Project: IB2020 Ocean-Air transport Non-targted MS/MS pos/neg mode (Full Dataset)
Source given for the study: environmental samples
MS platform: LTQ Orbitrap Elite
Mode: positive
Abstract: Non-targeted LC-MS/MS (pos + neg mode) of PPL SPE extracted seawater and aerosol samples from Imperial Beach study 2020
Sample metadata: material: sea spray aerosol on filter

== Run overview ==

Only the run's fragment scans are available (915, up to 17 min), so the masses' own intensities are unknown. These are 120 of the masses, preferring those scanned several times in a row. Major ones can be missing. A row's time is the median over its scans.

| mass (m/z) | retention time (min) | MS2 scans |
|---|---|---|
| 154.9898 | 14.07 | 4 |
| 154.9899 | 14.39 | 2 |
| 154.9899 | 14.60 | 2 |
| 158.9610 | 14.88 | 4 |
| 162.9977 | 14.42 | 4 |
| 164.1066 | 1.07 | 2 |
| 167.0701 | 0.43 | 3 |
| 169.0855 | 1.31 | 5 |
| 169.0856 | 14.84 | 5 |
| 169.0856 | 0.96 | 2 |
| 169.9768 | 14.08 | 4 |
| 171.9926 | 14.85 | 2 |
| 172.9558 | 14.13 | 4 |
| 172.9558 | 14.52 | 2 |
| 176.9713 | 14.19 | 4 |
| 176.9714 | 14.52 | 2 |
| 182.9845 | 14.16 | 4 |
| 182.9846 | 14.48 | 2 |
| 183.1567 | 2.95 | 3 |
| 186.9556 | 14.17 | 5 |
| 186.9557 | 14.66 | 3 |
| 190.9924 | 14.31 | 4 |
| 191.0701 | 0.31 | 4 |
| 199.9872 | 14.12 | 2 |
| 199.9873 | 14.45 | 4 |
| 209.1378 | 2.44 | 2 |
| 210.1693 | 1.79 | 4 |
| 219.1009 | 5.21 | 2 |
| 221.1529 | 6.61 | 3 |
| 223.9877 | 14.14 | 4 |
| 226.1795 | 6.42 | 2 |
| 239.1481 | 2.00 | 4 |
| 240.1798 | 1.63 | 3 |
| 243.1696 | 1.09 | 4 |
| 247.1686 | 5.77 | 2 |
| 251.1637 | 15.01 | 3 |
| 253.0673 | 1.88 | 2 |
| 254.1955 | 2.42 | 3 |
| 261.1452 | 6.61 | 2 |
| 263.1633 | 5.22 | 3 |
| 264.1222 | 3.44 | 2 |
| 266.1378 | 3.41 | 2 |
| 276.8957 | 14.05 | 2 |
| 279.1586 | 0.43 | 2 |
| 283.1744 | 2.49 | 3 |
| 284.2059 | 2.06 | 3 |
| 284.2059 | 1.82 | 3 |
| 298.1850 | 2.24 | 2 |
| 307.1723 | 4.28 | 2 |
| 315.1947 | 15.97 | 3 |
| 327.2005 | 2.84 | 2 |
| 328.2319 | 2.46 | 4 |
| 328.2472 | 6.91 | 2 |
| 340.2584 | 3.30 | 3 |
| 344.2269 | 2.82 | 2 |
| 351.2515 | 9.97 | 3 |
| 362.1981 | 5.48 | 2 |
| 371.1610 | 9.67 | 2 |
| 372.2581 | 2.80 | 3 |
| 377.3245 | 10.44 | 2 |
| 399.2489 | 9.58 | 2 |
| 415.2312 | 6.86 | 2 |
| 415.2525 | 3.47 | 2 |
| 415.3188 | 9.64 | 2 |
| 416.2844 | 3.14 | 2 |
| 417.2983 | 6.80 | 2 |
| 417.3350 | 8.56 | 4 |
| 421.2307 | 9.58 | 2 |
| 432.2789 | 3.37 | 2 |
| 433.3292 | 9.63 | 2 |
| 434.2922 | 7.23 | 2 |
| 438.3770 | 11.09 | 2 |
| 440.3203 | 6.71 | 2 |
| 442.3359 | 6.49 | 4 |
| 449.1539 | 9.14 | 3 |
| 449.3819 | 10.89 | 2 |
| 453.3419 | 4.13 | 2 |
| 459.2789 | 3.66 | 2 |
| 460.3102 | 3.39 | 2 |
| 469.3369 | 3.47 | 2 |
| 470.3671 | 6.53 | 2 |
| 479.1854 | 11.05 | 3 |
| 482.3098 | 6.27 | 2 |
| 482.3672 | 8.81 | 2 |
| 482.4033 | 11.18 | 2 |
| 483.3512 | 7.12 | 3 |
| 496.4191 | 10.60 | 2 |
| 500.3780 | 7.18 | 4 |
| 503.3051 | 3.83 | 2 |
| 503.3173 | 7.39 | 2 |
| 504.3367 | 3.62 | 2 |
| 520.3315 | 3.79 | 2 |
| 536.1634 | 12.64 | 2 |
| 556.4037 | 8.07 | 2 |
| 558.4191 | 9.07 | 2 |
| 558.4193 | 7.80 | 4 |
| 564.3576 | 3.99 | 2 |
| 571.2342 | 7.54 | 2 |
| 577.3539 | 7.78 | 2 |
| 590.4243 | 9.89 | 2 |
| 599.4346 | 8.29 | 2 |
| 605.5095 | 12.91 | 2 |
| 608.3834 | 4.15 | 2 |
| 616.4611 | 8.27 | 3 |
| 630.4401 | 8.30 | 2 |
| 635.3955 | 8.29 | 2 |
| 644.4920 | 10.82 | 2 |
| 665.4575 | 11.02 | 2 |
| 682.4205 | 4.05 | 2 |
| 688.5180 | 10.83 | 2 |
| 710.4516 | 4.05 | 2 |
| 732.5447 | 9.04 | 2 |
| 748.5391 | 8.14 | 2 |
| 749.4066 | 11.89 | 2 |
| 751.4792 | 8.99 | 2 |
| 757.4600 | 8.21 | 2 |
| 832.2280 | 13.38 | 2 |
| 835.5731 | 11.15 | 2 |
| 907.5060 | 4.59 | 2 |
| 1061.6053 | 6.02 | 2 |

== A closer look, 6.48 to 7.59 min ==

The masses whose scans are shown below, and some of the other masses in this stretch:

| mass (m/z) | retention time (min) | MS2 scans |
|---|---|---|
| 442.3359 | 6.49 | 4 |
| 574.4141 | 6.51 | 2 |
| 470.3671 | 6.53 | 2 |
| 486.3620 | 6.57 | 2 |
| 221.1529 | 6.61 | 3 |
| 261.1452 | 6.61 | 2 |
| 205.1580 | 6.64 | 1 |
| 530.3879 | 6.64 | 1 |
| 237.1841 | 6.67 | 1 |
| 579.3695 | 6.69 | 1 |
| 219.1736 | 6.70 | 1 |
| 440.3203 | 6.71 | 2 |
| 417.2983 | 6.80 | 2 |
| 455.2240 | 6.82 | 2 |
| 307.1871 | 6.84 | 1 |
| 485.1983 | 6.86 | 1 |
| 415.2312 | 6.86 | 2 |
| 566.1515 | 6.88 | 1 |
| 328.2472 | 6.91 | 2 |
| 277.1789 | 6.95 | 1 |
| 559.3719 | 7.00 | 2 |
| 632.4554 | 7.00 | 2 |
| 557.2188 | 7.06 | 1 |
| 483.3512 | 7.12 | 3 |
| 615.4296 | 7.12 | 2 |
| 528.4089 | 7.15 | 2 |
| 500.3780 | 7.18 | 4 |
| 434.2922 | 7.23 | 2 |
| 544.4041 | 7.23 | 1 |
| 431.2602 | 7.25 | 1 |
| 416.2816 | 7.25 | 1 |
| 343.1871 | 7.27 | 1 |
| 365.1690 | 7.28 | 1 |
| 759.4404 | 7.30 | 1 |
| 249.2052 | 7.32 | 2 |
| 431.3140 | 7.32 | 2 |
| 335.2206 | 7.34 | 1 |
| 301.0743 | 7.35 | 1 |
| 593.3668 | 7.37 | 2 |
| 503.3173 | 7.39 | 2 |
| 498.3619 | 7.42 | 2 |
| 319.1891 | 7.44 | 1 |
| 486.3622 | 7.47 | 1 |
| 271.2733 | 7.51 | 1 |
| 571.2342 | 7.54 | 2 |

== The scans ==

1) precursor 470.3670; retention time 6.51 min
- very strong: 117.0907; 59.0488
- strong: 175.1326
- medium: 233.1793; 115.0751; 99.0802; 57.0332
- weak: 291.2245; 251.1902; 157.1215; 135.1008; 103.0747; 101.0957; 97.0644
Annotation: Likely formula C23H48O8 ([M+NH4]+, ion C23H52NO8+). Likely class: Organooxygen compounds.
Possible structures for C23H48O8 [M+NH4]+ (probability):
  19% CCOCC(C)OCC(C)OCC(C)OCC(C)OCC(C)OCC(C)OCC(C)O
  18% CCOC(C)COC(C)COC(C)COC(C)COC(C)COC(C)COC(C)CO
  63% none of these
Peak assignments:
  m/z 57.0332 C3H5O+
  m/z 59.0488 C3H7O+
  m/z 99.0802 C6H11O+
  m/z 115.0751 C6H11O2+
  m/z 117.0907 C6H13O2+
  m/z 175.1326 C9H19O3+

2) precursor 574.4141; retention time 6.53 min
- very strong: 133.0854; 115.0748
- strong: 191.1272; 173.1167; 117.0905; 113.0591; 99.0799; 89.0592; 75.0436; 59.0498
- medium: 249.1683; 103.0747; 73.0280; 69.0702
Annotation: Likely formula C27H56O11 ([M+NH4]+, ion C27H60NO11+).
Peak assignments:
  m/z 59.0498 C3H7O+
  m/z 69.0702 C5H9+
  m/z 73.0280 C3H5O2+
  m/z 75.0436 C3H7O2+
  m/z 89.0592 C4H9O2+
  m/z 99.0799 C6H11O+
  m/z 103.0747 C5H11O2+
  m/z 113.0591 C6H9O2+
  m/z 115.0748 C6H11O2+
  m/z 117.0905 C6H13O2+
  m/z 133.0854 C6H13O3+
  m/z 173.1167 C9H17O3+
  m/z 191.1272 C9H19O4+
  m/z 249.1683 C12H25O5+

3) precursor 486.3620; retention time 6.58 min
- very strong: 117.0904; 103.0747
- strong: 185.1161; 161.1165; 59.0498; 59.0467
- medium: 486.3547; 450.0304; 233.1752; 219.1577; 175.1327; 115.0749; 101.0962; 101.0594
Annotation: Likely formula C23H48O9 ([M+NH4]+, ion C23H52NO9+). Likely class: Organooxygen compounds.
Peak assignments:
  m/z 59.0498 C3H7O+
  m/z 101.0594 C5H9O2+
  m/z 101.0962 C6H13O+
  m/z 103.0747 C5H11O2+
  m/z 115.0749 C6H11O2+
  m/z 117.0904 C6H13O2+
  m/z 161.1165 C8H17O3+
  m/z 175.1327 C9H19O3+
  m/z 185.1161 C10H17O3+
  m/z 219.1577 C11H23O4+

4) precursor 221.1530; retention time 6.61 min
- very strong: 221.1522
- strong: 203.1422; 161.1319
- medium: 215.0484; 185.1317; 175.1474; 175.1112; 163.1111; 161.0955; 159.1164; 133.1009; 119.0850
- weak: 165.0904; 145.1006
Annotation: Composition C14H21O2+; not identified further.
Peak assignments:
  m/z 119.0850 C9H11+
  m/z 133.1009 C10H13+ loss of C4H8O2
  m/z 145.1006 C11H13+ loss of C3H8O2
  m/z 159.1164 C12H15+ loss of C2H6O2
  m/z 161.0955 C11H13O+ loss of C3H8O
  m/z 161.1319 C12H17+ loss of C2H4O2
  m/z 163.1111 C11H15O+ loss of C3H6O
  m/z 165.0904 C10H13O2+ loss of C4H8
  m/z 175.1112 C12H15O+ loss of C2H6O
  m/z 175.1474 C13H19+ loss of CH2O2
  m/z 185.1317 C14H17+ loss of 2 H2O
  m/z 203.1422 C14H19O+ loss of H2O
  m/z 221.1522 C14H21O2+ precursor

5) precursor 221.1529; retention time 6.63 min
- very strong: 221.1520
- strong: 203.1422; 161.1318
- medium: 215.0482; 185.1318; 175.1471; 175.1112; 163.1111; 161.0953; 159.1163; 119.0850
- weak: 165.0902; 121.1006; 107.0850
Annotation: Composition C14H21O2+; not identified further.
Peak assignments:
  m/z 107.0850 C8H11+
  m/z 119.0850 C9H11+
  m/z 121.1006 C9H13+
  m/z 159.1163 C12H15+ loss of C2H6O2
  m/z 161.0953 C11H13O+ loss of C3H8O
  m/z 161.1318 C12H17+ loss of C2H4O2
  m/z 163.1111 C11H15O+ loss of C3H6O
  m/z 165.0902 C10H13O2+ loss of C4H8
  m/z 175.1112 C12H15O+ loss of C2H6O
  m/z 175.1471 C13H19+ loss of CH2O2
  m/z 185.1318 C14H17+ loss of 2 H2O
  m/z 203.1422 C14H19O+ loss of H2O
  m/z 221.1520 C14H21O2+ precursor

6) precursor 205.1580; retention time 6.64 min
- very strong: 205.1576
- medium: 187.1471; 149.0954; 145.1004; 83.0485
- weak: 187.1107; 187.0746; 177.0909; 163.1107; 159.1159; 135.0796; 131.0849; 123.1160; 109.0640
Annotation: Composition C14H21O+; not identified further.
Peak assignments:
  m/z 83.0485 C5H7O+
  m/z 109.0640 C7H9O+ loss of C7H12
  m/z 123.1160 C9H15+ loss of C5H6O
  m/z 131.0849 C10H11+ loss of C4H10O
  m/z 135.0796 C9H11O+ loss of C5H10
  m/z 145.1004 C11H13+ loss of C3H8O
  m/z 149.0954 C10H13O+ loss of C4H8
  m/z 159.1159 C12H15+ loss of C2H6O
  m/z 163.1107 C11H15O+ loss of C3H6
  m/z 187.1471 C14H19+ loss of H2O
  m/z 205.1576 C14H21O+ precursor

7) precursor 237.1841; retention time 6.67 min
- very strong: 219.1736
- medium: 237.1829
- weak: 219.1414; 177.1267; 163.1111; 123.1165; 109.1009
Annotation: [M+H]+ of C15H24O2; best candidate, uncertain: CC1=CC2C(CC1=O)C(C)CC(O)C2C(C)C.
Possible structures for C15H24O2 [M+H]+ (probability):
  54% CC1=CC2C(CC1=O)C(C)CC(O)C2C(C)C
  3% CC1CCCC2=CC(=O)C(C(C)(C)O)CC21C
  3% 10alpha-hydroxyamorph-4-en-3-one, CC1=CC2C(C(C)C)CCC(C)(O)C2CC1=O
  40% none of these
Peak assignments:
  m/z 219.1736 C15H23O+ loss of H2O
  m/z 237.1829 C15H25O2+ precursor

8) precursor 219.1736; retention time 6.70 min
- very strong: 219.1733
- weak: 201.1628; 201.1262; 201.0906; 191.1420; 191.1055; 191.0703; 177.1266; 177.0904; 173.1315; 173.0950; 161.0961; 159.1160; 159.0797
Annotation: Composition C15H23O+; not identified further.
Peak assignments:
  m/z 159.1160 C12H15+ loss of C3H8O
  m/z 161.0961 C11H13O+ loss of C4H10
  m/z 173.1315 C13H17+ loss of C2H6O
  m/z 177.1266 C12H17O+ loss of C3H6
  m/z 191.1420 C13H19O+ loss of C2H4
  m/z 201.1628 C15H21+ loss of H2O
  m/z 219.1733 C15H23O+ precursor

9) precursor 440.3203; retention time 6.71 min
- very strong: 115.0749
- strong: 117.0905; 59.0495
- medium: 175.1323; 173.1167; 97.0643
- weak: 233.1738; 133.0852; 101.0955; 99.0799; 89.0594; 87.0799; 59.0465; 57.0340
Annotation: Likely formula C21H42O8 ([M+NH4]+, ion C21H46NO8+). Likely class: Organooxygen compounds.
Possible structures for C21H42O8 [M+NH4]+ (probability):
  13% CC(O)COC(C)COC(C)COC(C)COC(C)COC(C)COCC1CO1 (in silico)
  87% none of these
Peak assignments:
  m/z 59.0495 C3H7O+
  m/z 97.0643 C6H9O+
  m/z 115.0749 C6H11O2+
  m/z 117.0905 C6H13O2+
  m/z 173.1167 C9H17O3+
  m/z 175.1323 C9H19O3+

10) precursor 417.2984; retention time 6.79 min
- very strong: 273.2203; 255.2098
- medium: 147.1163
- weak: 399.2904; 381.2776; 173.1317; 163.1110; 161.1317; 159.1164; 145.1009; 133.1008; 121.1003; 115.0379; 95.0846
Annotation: Formula only (level 4): ion C26H41O4+; adduct uncertain.
Peak assignments:
  m/z 147.1163 C11H15+
  m/z 255.2098 C19H27+
  m/z 273.2203 C19H29O+

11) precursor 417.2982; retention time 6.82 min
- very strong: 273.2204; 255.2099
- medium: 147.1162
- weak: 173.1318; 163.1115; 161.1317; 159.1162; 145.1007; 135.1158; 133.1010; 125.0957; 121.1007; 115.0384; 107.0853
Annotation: Formula only (level 4): ion C26H41O4+; adduct uncertain.
Peak assignments:
  m/z 147.1162 C11H15+
  m/z 255.2099 C19H27+
  m/z 273.2204 C19H29O+

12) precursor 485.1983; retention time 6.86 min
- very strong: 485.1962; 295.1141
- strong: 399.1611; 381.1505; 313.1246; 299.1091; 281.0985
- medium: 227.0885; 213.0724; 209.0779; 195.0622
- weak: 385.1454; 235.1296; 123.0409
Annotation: Likely formula C21H34O11 ([M+Na]+, ion C21H34NaO11+). Likely class: Carboxylic acids and derivatives.
Possible structures for C21H34O11 [M+Na]+ (probability):
  20% COC(=O)CC(C)OC(=O)CC(C)OC(=O)CC(C)OC(=O)CC(C)OC(=O)CC(C)O (in silico)
  80% none of these
Peak assignments:
  m/z 123.0409 C5H8NaO2+
  m/z 195.0622 C8H12NaO4+
  m/z 209.0779 C9H14NaO4+
  m/z 213.0724 C8H14NaO5+
  m/z 227.0885 C9H16NaO5+
  m/z 281.0985 C12H18NaO6+
  m/z 295.1141 C13H20NaO6+
  m/z 299.1091 C12H20NaO7+
  m/z 313.1246 C13H22NaO7+
  m/z 381.1505 C17H26NaO8+
  m/z 385.1454 C16H26NaO9+
  m/z 399.1611 C17H28NaO9+ loss of C4H6O2
  m/z 485.1962 C21H34NaO11+ precursor

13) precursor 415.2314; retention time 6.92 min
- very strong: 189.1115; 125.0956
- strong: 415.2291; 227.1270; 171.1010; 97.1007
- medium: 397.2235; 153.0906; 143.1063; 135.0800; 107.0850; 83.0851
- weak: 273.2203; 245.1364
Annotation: Composition C21H35O8+; not identified further.
Peak assignments:
  m/z 83.0851 C6H11+
  m/z 97.1007 C7H13+
  m/z 107.0850 C8H11+
  m/z 125.0956 C8H13O+
  m/z 135.0800 C9H11O+
  m/z 143.1063 C8H15O2+
  m/z 153.0906 C9H13O2+
  m/z 171.1010 C9H15O3+
  m/z 189.1115 C9H17O4+
  m/z 227.1270 C12H19O4+
  m/z 415.2291 C21H35O8+ precursor

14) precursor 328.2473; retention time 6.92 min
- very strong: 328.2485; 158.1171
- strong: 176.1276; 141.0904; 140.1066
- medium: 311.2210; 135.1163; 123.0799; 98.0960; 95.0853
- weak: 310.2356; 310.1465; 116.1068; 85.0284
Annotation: C18H33NO4, [M+H]+: CC(C)CC1NC(=O)CCCCCCCC(C)OC(=O)CC1O or an isomer (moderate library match).
Peak assignments:
  m/z 116.1068 C6H14NO+
  m/z 123.0799 C8H11O+
  m/z 135.1163 C10H15+
  m/z 140.1066 C8H14NO+
  m/z 158.1171 C8H16NO2+
  m/z 176.1276 C8H18NO3+
  m/z 310.2356 C18H32NO3+ loss of H2O
  m/z 328.2485 C18H34NO4+ precursor

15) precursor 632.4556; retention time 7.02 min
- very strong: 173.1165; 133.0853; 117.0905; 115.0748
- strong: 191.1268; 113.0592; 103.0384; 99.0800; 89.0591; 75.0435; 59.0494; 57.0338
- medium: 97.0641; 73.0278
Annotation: Likely formula C30H62O12 ([M+NH4]+, ion C30H66NO12+).
Peak assignments:
  m/z 57.0338 C3H5O+
  m/z 59.0494 C3H7O+
  m/z 73.0278 C3H5O2+
  m/z 75.0435 C3H7O2+
  m/z 89.0591 C4H9O2+
  m/z 97.0641 C6H9O+
  m/z 99.0800 C6H11O+
  m/z 103.0384 C4H7O3+
  m/z 113.0592 C6H9O2+
  m/z 115.0748 C6H11O2+
  m/z 117.0905 C6H13O2+
  m/z 133.0853 C6H13O3+
  m/z 173.1165 C9H17O3+
  m/z 191.1268 C9H19O4+

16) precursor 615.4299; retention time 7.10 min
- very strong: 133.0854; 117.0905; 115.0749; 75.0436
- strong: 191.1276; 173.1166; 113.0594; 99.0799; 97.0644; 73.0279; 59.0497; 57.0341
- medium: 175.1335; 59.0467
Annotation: Likely formula C30H62O12 ([M+H]+, ion C30H63O12+).
Possible structures for C30H62O12 [M+H]+ (probability):
  7% CC(O)COC(C)COC(C)COCC(COCC(C)OCC(C)OCC(C)O)OCC(C)OCC(C)OCC(C)O
  5% CC(CO)OCC(C)OCC(C)OCC(C)OCC(C)OCC(C)OCC(C)OCC(C)OCC(C)OCC(O)CO (in silico)
  4% COCCOCC(O)COC(C)COC(C)COC(C)COC(C)COC(C)COC(C)COC(C)COC(C)CO
  3% CC(O)COC(C)COC(C)COC(COCC(C)OCC(C)OC(C)CO)COCC(C)OCC(C)OC(C)CO
  81% none of these
Peak assignments:
  m/z 57.0341 C3H5O+
  m/z 59.0497 C3H7O+
  m/z 73.0279 C3H5O2+
  m/z 75.0436 C3H7O2+
  m/z 97.0644 C6H9O+
  m/z 99.0799 C6H11O+
  m/z 113.0594 C6H9O2+
  m/z 115.0749 C6H11O2+
  m/z 117.0905 C6H13O2+
  m/z 133.0854 C6H13O3+
  m/z 173.1166 C9H17O3+
  m/z 191.1276 C9H19O4+

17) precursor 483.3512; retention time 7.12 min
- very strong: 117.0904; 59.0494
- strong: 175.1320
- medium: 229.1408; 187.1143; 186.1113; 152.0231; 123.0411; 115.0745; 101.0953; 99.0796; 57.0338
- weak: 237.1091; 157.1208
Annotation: [M+H]+ of C24H50O9. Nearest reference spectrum PPG (8), O(CC(C)OCC(C)OCC(C)OCC(C)OCC(C)OCC(C)O)C(C)COC(C)CO; the fit is partial, so an isomer is as likely.
Peak assignments:
  m/z 57.0338 C3H5O+
  m/z 59.0494 C3H7O+
  m/z 99.0796 C6H11O+
  m/z 101.0953 C6H13O+
  m/z 115.0745 C6H11O2+
  m/z 117.0904 C6H13O2+
  m/z 175.1320 C9H19O3+

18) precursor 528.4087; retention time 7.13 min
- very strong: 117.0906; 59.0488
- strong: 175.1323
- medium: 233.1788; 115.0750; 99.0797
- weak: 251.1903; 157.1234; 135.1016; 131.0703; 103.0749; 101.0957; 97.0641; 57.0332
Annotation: Likely formula C26H54O9 ([M+NH4]+, ion C26H58NO9+).
Possible structures for C26H54O9 [M+NH4]+ (probability):
  39% CCOC(C)COC(C)COC(C)COC(C)COC(C)COC(C)COC(C)COC(C)CO
  30% CCOCC(C)OCC(C)OCC(C)OCC(C)OCC(C)OCC(C)OCC(C)OCC(C)O
  31% none of these
Peak assignments:
  m/z 59.0488 C3H7O+
  m/z 99.0797 C6H11O+
  m/z 115.0750 C6H11O2+
  m/z 117.0906 C6H13O2+
  m/z 175.1323 C9H19O3+

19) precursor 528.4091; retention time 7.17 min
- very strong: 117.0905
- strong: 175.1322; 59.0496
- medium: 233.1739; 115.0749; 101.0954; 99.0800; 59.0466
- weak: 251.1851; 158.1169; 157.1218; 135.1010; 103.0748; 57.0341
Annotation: Likely formula C26H54O9 ([M+NH4]+, ion C26H58NO9+). Likely class: Organooxygen compounds.
Possible structures for C26H54O9 [M+NH4]+ (probability):
  39% CCOC(C)COC(C)COC(C)COC(C)COC(C)COC(C)COC(C)COC(C)CO
  30% CCOCC(C)OCC(C)OCC(C)OCC(C)OCC(C)OCC(C)OCC(C)OCC(C)O
  31% none of these
Peak assignments:
  m/z 59.0496 C3H7O+
  m/z 99.0800 C6H11O+
  m/z 101.0954 C6H13O+
  m/z 115.0749 C6H11O2+
  m/z 117.0905 C6H13O2+
  m/z 175.1322 C9H19O3+
  m/z 233.1739 C12H25O4+

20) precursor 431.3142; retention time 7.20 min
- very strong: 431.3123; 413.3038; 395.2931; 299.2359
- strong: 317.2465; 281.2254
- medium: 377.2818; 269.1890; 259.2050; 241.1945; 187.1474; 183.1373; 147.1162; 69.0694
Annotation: C27H42O4, [M+H]+: Hecogenin or an isomer (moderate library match). CC12C(=O)CC3C(CCC4CC(O)CCC43C)C1CC1OC3(CCC(C)CO3)C(C)C12.
Peak assignments:
  m/z 69.0694 C5H9+
  m/z 147.1162 C11H15+
  m/z 187.1474 C14H19+
  m/z 281.2254 C21H29+
  m/z 299.2359 C21H31O+
  m/z 317.2465 C21H33O2+
  m/z 395.2931 C27H39O2+ loss of 2 H2O
  m/z 413.3038 C27H41O3+ loss of H2O
  m/z 431.3123 C27H43O4+ precursor

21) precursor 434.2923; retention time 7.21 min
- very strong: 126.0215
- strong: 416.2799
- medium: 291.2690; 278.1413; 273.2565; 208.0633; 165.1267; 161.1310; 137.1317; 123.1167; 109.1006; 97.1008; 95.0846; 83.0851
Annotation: A weak lead: FA 20:1;O amide of taurine, C22H43NO5S, [M+H]+.
Peak assignments:
  m/z 83.0851 C6H11+
  m/z 95.0846 C7H11+
  m/z 97.1008 C7H13+
  m/z 109.1006 C8H13+
  m/z 123.1167 C9H15+
  m/z 126.0215 C2H8NO3S+
  m/z 137.1317 C10H17+
  m/z 161.1310 C12H17+
  m/z 165.1267 C11H17O+
  m/z 208.0633 C7H14NO4S+
  m/z 273.2565 C20H33+
  m/z 278.1413 C12H24NO4S+
  m/z 416.2799 C22H42NO4S+ loss of H2O

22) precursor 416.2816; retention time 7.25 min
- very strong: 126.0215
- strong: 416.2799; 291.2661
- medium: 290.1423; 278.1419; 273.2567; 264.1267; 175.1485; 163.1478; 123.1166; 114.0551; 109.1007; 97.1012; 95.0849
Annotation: Comes out with scan 21, and together they fit one molecule, C22H43NO5S, as [M+H]+ there and [M+H-H2O]+ here. The ion is then C22H42NO4S+.
Peak assignments:
  m/z 95.0849 C7H11+
  m/z 97.1012 C7H13+
  m/z 109.1007 C8H13+
  m/z 114.0551 C5H8NO2+
  m/z 123.1166 C9H15+
  m/z 126.0215 C2H8NO3S+
  m/z 163.1478 C12H19+
  m/z 273.2567 C20H33+
  m/z 278.1419 C12H24NO4S+
  m/z 291.2661 C20H35O+
  m/z 416.2799 C22H42NO4S+ precursor

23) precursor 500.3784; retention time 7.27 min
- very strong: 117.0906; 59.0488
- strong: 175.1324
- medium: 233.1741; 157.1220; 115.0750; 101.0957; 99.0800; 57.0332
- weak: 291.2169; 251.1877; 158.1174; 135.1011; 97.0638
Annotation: Appears at about the same time as scan 17, and together they fit one molecule, C24H50O9, as [M+H]+ there and [M+NH4]+ here. [M+NH4]+ of C24H50O9, probably PPG (8), CC(O)COC(C)COC(C)COC(C)COC(C)COC(C)COC(C)COC(C)CO.
Possible structures for C24H50O9 [M+NH4]+ (probability):
  72% PPG (8), CC(O)COC(C)COC(C)COC(C)COC(C)COC(C)COC(C)COC(C)CO
  6% CC(O)COC(C)COC(C)COC(C)COCC(C)OCC(C)OCC(C)OCC(C)O
  22% none of these
Peak assignments:
  m/z 57.0332 C3H5O+
  m/z 59.0488 C3H7O+
  m/z 99.0800 C6H11O+
  m/z 101.0957 C6H13O+
  m/z 115.0750 C6H11O2+
  m/z 117.0906 C6H13O2+
  m/z 157.1220 C9H17O2+
  m/z 175.1324 C9H19O3+
  m/z 233.1741 C12H25O4+

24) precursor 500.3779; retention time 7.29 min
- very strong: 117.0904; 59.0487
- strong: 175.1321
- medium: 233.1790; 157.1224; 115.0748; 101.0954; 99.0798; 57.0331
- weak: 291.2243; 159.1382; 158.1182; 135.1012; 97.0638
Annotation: Appears at about the same time as scan 17, and together they fit one molecule, C24H50O9, as [M+H]+ there and [M+NH4]+ here. [M+NH4]+ of C24H50O9, probably PPG (8), CC(O)COC(C)COC(C)COC(C)COC(C)COC(C)COC(C)COC(C)CO. Likely class: Organooxygen compounds.
Possible structures for C24H50O9 [M+NH4]+ (probability):
  71% PPG (8), CC(O)COC(C)COC(C)COC(C)COC(C)COC(C)COC(C)COC(C)CO
  6% CC(O)COC(C)COC(C)COC(C)COCC(C)OCC(C)OCC(C)OCC(C)O
  23% none of these
Peak assignments:
  m/z 57.0331 C3H5O+
  m/z 59.0487 C3H7O+
  m/z 99.0798 C6H11O+
  m/z 101.0954 C6H13O+
  m/z 115.0748 C6H11O2+
  m/z 117.0904 C6H13O2+
  m/z 157.1224 C9H17O2+
  m/z 175.1321 C9H19O3+

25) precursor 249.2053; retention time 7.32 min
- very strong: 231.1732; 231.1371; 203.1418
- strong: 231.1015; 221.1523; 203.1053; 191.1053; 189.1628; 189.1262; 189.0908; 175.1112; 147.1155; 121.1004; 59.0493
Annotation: Tentative composition C13H29O4+. The call may need more than this one scan.

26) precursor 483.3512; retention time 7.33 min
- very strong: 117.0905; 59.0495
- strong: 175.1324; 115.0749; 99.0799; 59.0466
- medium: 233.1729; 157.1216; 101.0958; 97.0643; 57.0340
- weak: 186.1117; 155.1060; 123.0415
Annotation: Elutes with scan 23, and the two masses fit one molecule, C24H50O9, as [M+NH4]+ there and [M+H]+ here. [M+H]+ of C24H50O9; best candidate, uncertain: PPG (8), CC(O)COC(C)COC(C)COC(C)COC(C)COC(C)COC(C)COC(C)CO. Likely class: Organooxygen compounds.
Possible structures for C24H50O9 [M+H]+ (probability):
  66% PPG (8), CC(O)COC(C)COC(C)COC(C)COC(C)COC(C)COC(C)COC(C)CO
  34% none of these
Peak assignments:
  m/z 57.0340 C3H5O+
  m/z 59.0495 C3H7O+
  m/z 97.0643 C6H9O+
  m/z 99.0799 C6H11O+
  m/z 101.0958 C6H13O+
  m/z 115.0749 C6H11O2+
  m/z 117.0905 C6H13O2+
  m/z 157.1216 C9H17O2+
  m/z 175.1324 C9H19O3+
  m/z 233.1729 C12H25O4+

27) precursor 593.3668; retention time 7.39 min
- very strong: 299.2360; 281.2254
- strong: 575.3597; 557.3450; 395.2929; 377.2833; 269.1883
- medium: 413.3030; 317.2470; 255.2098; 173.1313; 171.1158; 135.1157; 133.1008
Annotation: Composition C33H53O9+; not identified further.
Peak assignments:
  m/z 133.1008 C10H13+
  m/z 135.1157 C10H15+
  m/z 171.1158 C13H15+
  m/z 173.1313 C13H17+
  m/z 255.2098 C19H27+
  m/z 269.1883 C19H25O+
  m/z 281.2254 C21H29+
  m/z 299.2360 C21H31O+
  m/z 317.2470 C21H33O2+
  m/z 395.2929 C27H39O2+
  m/z 413.3030 C27H41O3+
  m/z 557.3450 C33H49O7+ loss of 2 H2O

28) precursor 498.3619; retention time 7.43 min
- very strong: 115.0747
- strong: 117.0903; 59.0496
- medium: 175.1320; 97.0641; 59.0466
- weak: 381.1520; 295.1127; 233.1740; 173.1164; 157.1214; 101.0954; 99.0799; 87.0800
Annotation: Likely formula C24H48O9 ([M+NH4]+, ion C24H52NO9+). Likely class: Organooxygen compounds.
Peak assignments:
  m/z 59.0496 C3H7O+
  m/z 97.0641 C6H9O+
  m/z 115.0747 C6H11O2+
  m/z 117.0903 C6H13O2+
  m/z 175.1320 C9H19O3+

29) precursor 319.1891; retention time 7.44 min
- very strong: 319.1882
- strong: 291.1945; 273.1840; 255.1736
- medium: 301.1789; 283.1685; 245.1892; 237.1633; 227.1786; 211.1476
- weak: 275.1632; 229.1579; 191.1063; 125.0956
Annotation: Composition C19H27O4+; not identified further.
Peak assignments:
  m/z 125.0956 C8H13O+
  m/z 191.1063 C12H15O2+
  m/z 211.1476 C16H19+
  m/z 227.1786 C17H23+ loss of C2H4O4
  m/z 229.1579 C16H21O+ loss of C3H6O3
  m/z 237.1633 C18H21+
  m/z 245.1892 C17H25O+ loss of C2H2O3
  m/z 255.1736 C18H23O+ loss of CH2O2 + H2O
  m/z 273.1840 C18H25O2+ loss of CH2O2
  m/z 275.1632 C17H23O3+ loss of C2H4O
  m/z 283.1685 C19H23O2+ loss of 2 H2O
  m/z 291.1945 C18H27O3+ loss of CO
  m/z 301.1789 C19H25O3+ loss of H2O
  m/z 319.1882 C19H27O4+ precursor

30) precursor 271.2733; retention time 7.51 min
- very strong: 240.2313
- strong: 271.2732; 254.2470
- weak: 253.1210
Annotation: Likely formula C16H34N2O ([M+H]+, ion C16H35N2O+).
Possible structures for C16H34N2O [M+H]+ (probability):
  39% N-[3-(methylamino)propyl]dodecanamide, CCCCCCCCCCCC(=O)NCCCNC
  61% none of these
Peak assignments:
  m/z 240.2313 C15H30NO+ loss of CH5N
  m/z 254.2470 C16H32NO+ loss of NH3
  m/z 271.2732 C16H35N2O+ precursor

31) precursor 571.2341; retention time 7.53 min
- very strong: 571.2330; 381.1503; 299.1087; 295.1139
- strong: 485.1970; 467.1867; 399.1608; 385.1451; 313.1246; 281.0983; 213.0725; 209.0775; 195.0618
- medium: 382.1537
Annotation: Likely formula C25H40O13 ([M+Na]+, ion C25H40NaO13+).
Possible structures for C25H40O13 [M+Na]+ (probability):
  18% COC(=O)CC(C)OC(=O)CC(C)OC(=O)CC(C)OC(=O)CC(C)OC(=O)CC(C)OC(=O)CC(C)O (in silico)
  4% CCC(O)C(=O)OC(CC)C(=O)OC(CC)C(=O)OC(CC)C(=O)OC(CC)C(=O)OC(CC)C(=O)OC
  78% none of these
Peak assignments:
  m/z 195.0618 C8H12NaO4+
  m/z 209.0775 C9H14NaO4+
  m/z 213.0725 C8H14NaO5+
  m/z 281.0983 C12H18NaO6+
  m/z 295.1139 C13H20NaO6+
  m/z 299.1087 C12H20NaO7+
  m/z 313.1246 C13H22NaO7+
  m/z 381.1503 C17H26NaO8+
  m/z 385.1451 C16H26NaO9+
  m/z 399.1608 C17H28NaO9+
  m/z 467.1867 C21H32NaO10+
  m/z 485.1970 C21H34NaO11+ loss of C4H6O2
  m/z 571.2330 C25H40NaO13+ precursor

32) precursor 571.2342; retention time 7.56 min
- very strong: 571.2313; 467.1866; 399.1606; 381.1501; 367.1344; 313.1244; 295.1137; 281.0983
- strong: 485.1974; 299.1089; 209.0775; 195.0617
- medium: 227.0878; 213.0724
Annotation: Likely formula C25H40O13 ([M+Na]+, ion C25H40NaO13+). Likely class: Carboxylic acids and derivatives.
Possible structures for C25H40O13 [M+Na]+ (probability):
  8% COC(=O)CC(C)OC(=O)CC(C)OC(=O)CC(C)OC(=O)CC(C)OC(=O)CC(C)OC(=O)CC(C)O (in silico)
  5% CCC(O)C(=O)OC(CC)C(=O)OC(CC)C(=O)OC(CC)C(=O)OC(CC)C(=O)OC(CC)C(=O)OC
  87% none of these
Peak assignments:
  m/z 195.0617 C8H12NaO4+
  m/z 209.0775 C9H14NaO4+
  m/z 213.0724 C8H14NaO5+
  m/z 227.0878 C9H16NaO5+
  m/z 281.0983 C12H18NaO6+
  m/z 295.1137 C13H20NaO6+
  m/z 299.1089 C12H20NaO7+
  m/z 313.1244 C13H22NaO7+
  m/z 367.1344 C16H24NaO8+
  m/z 381.1501 C17H26NaO8+
  m/z 399.1606 C17H28NaO9+
  m/z 467.1866 C21H32NaO10+
  m/z 485.1974 C21H34NaO11+ loss of C4H6O2
  m/z 571.2313 C25H40NaO13+ precursor

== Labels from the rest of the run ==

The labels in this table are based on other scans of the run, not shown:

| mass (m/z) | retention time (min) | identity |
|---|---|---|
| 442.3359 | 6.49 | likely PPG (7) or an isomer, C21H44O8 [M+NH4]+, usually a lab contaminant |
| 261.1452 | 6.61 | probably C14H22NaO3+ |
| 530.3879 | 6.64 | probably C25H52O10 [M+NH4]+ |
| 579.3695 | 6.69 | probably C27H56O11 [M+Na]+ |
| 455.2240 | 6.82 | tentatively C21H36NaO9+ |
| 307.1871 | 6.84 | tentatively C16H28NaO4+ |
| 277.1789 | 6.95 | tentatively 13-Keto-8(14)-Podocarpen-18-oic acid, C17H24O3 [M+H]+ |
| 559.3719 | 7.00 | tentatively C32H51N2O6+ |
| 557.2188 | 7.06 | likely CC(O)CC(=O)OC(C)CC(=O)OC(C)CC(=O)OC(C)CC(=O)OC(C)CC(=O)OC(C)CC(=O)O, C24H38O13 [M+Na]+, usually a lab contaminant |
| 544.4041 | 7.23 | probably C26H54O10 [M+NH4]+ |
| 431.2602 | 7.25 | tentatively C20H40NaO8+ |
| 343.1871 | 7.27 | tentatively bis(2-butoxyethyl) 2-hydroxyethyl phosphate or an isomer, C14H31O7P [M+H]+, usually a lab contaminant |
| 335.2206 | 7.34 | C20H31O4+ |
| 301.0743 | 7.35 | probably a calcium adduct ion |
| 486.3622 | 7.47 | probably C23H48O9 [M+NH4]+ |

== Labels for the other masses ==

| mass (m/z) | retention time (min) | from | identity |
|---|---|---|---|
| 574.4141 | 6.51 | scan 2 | probably C27H56O11 [M+NH4]+ |
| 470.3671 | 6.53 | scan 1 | probably C23H48O8 [M+NH4]+ |
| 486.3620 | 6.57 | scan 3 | probably C23H48O9 [M+NH4]+ |
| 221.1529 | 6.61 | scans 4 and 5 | C14H21O2+ |
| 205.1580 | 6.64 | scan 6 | C14H21O+ |
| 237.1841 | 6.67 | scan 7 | tentatively CC1=CC2C(CC1=O)C(C)CC(O)C2C(C)C, C15H24O2 [M+H]+ |
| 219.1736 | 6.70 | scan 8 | C15H23O+ |
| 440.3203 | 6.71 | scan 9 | probably C21H42O8 [M+NH4]+ |
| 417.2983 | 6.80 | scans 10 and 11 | C26H41O4+ |
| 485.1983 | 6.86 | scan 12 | probably C21H34O11 [M+Na]+ |
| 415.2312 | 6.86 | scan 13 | C21H35O8+ |
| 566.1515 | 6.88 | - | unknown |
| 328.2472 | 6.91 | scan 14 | tentatively CC(C)CC1NC(=O)CCCCCCCC(C)OC(=O)CC1O or an isomer, C18H33NO4 [M+H]+ |
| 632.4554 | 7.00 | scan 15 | probably C30H62O12 [M+NH4]+ |
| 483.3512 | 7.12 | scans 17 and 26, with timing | probably [M+H]+ of the molecule that gives 500.3780 (likely PPG (8)), usually a lab contaminant |
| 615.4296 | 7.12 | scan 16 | probably C30H62O12 [M+H]+ |
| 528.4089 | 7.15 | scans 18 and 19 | probably C26H54O9 [M+NH4]+ |
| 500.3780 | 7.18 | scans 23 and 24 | likely PPG (8), C24H50O9 [M+NH4]+, usually a lab contaminant |
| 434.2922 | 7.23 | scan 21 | tentatively FA 20:1;O amide of taurine, C22H43NO5S [M+H]+ |
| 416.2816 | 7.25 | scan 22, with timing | probably [M+H-H2O]+ of the molecule that gives 434.2922 (tentatively FA 20:1;O amide of taurine) |
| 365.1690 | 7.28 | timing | probably [M+Na]+ of the molecule that gives 343.1871 (tentatively bis(2-butoxyethyl) 2-hydroxyethyl phosphate or an isomer), usually a lab contaminant |
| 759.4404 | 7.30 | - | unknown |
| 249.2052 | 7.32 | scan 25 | tentatively C13H29O4+ |
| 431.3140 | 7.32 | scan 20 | tentatively Hecogenin or an isomer, C27H42O4 [M+H]+ |
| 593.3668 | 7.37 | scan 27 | C33H53O9+ |
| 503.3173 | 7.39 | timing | probably [M+Na]+ of the molecule that gives 498.3619 (C24H48O9) |
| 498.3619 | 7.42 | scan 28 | probably C24H48O9 [M+NH4]+ |
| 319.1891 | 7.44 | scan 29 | C19H27O4+ |
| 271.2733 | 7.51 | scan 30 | probably C16H34N2O [M+H]+ |
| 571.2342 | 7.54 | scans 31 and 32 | probably C25H40O13 [M+Na]+ |

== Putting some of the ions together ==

- At 7.18 min, 2 masses probably come from one molecule, likely PPG (8) (C24H50O9), usually a lab contaminant: 500.3780 [M+NH4]+ and 483.3512 [M+H]+.
- At 7.23 min, 2 masses probably come from one molecule, tentatively FA 20:1;O amide of taurine (C22H43NO5S): 434.2922 [M+H]+ and 416.2816 [M+H-H2O]+.
- At 7.27 min, 2 masses probably come from one molecule, tentatively bis(2-butoxyethyl) 2-hydroxyethyl phosphate or an isomer (C14H31O7P), usually a lab contaminant: 343.1871 [M+H]+ and 365.1690 [M+Na]+.
- At 7.42 min, 2 masses probably come from one molecule, C24H48O9: 498.3619 [M+NH4]+ and 503.3173 [M+Na]+.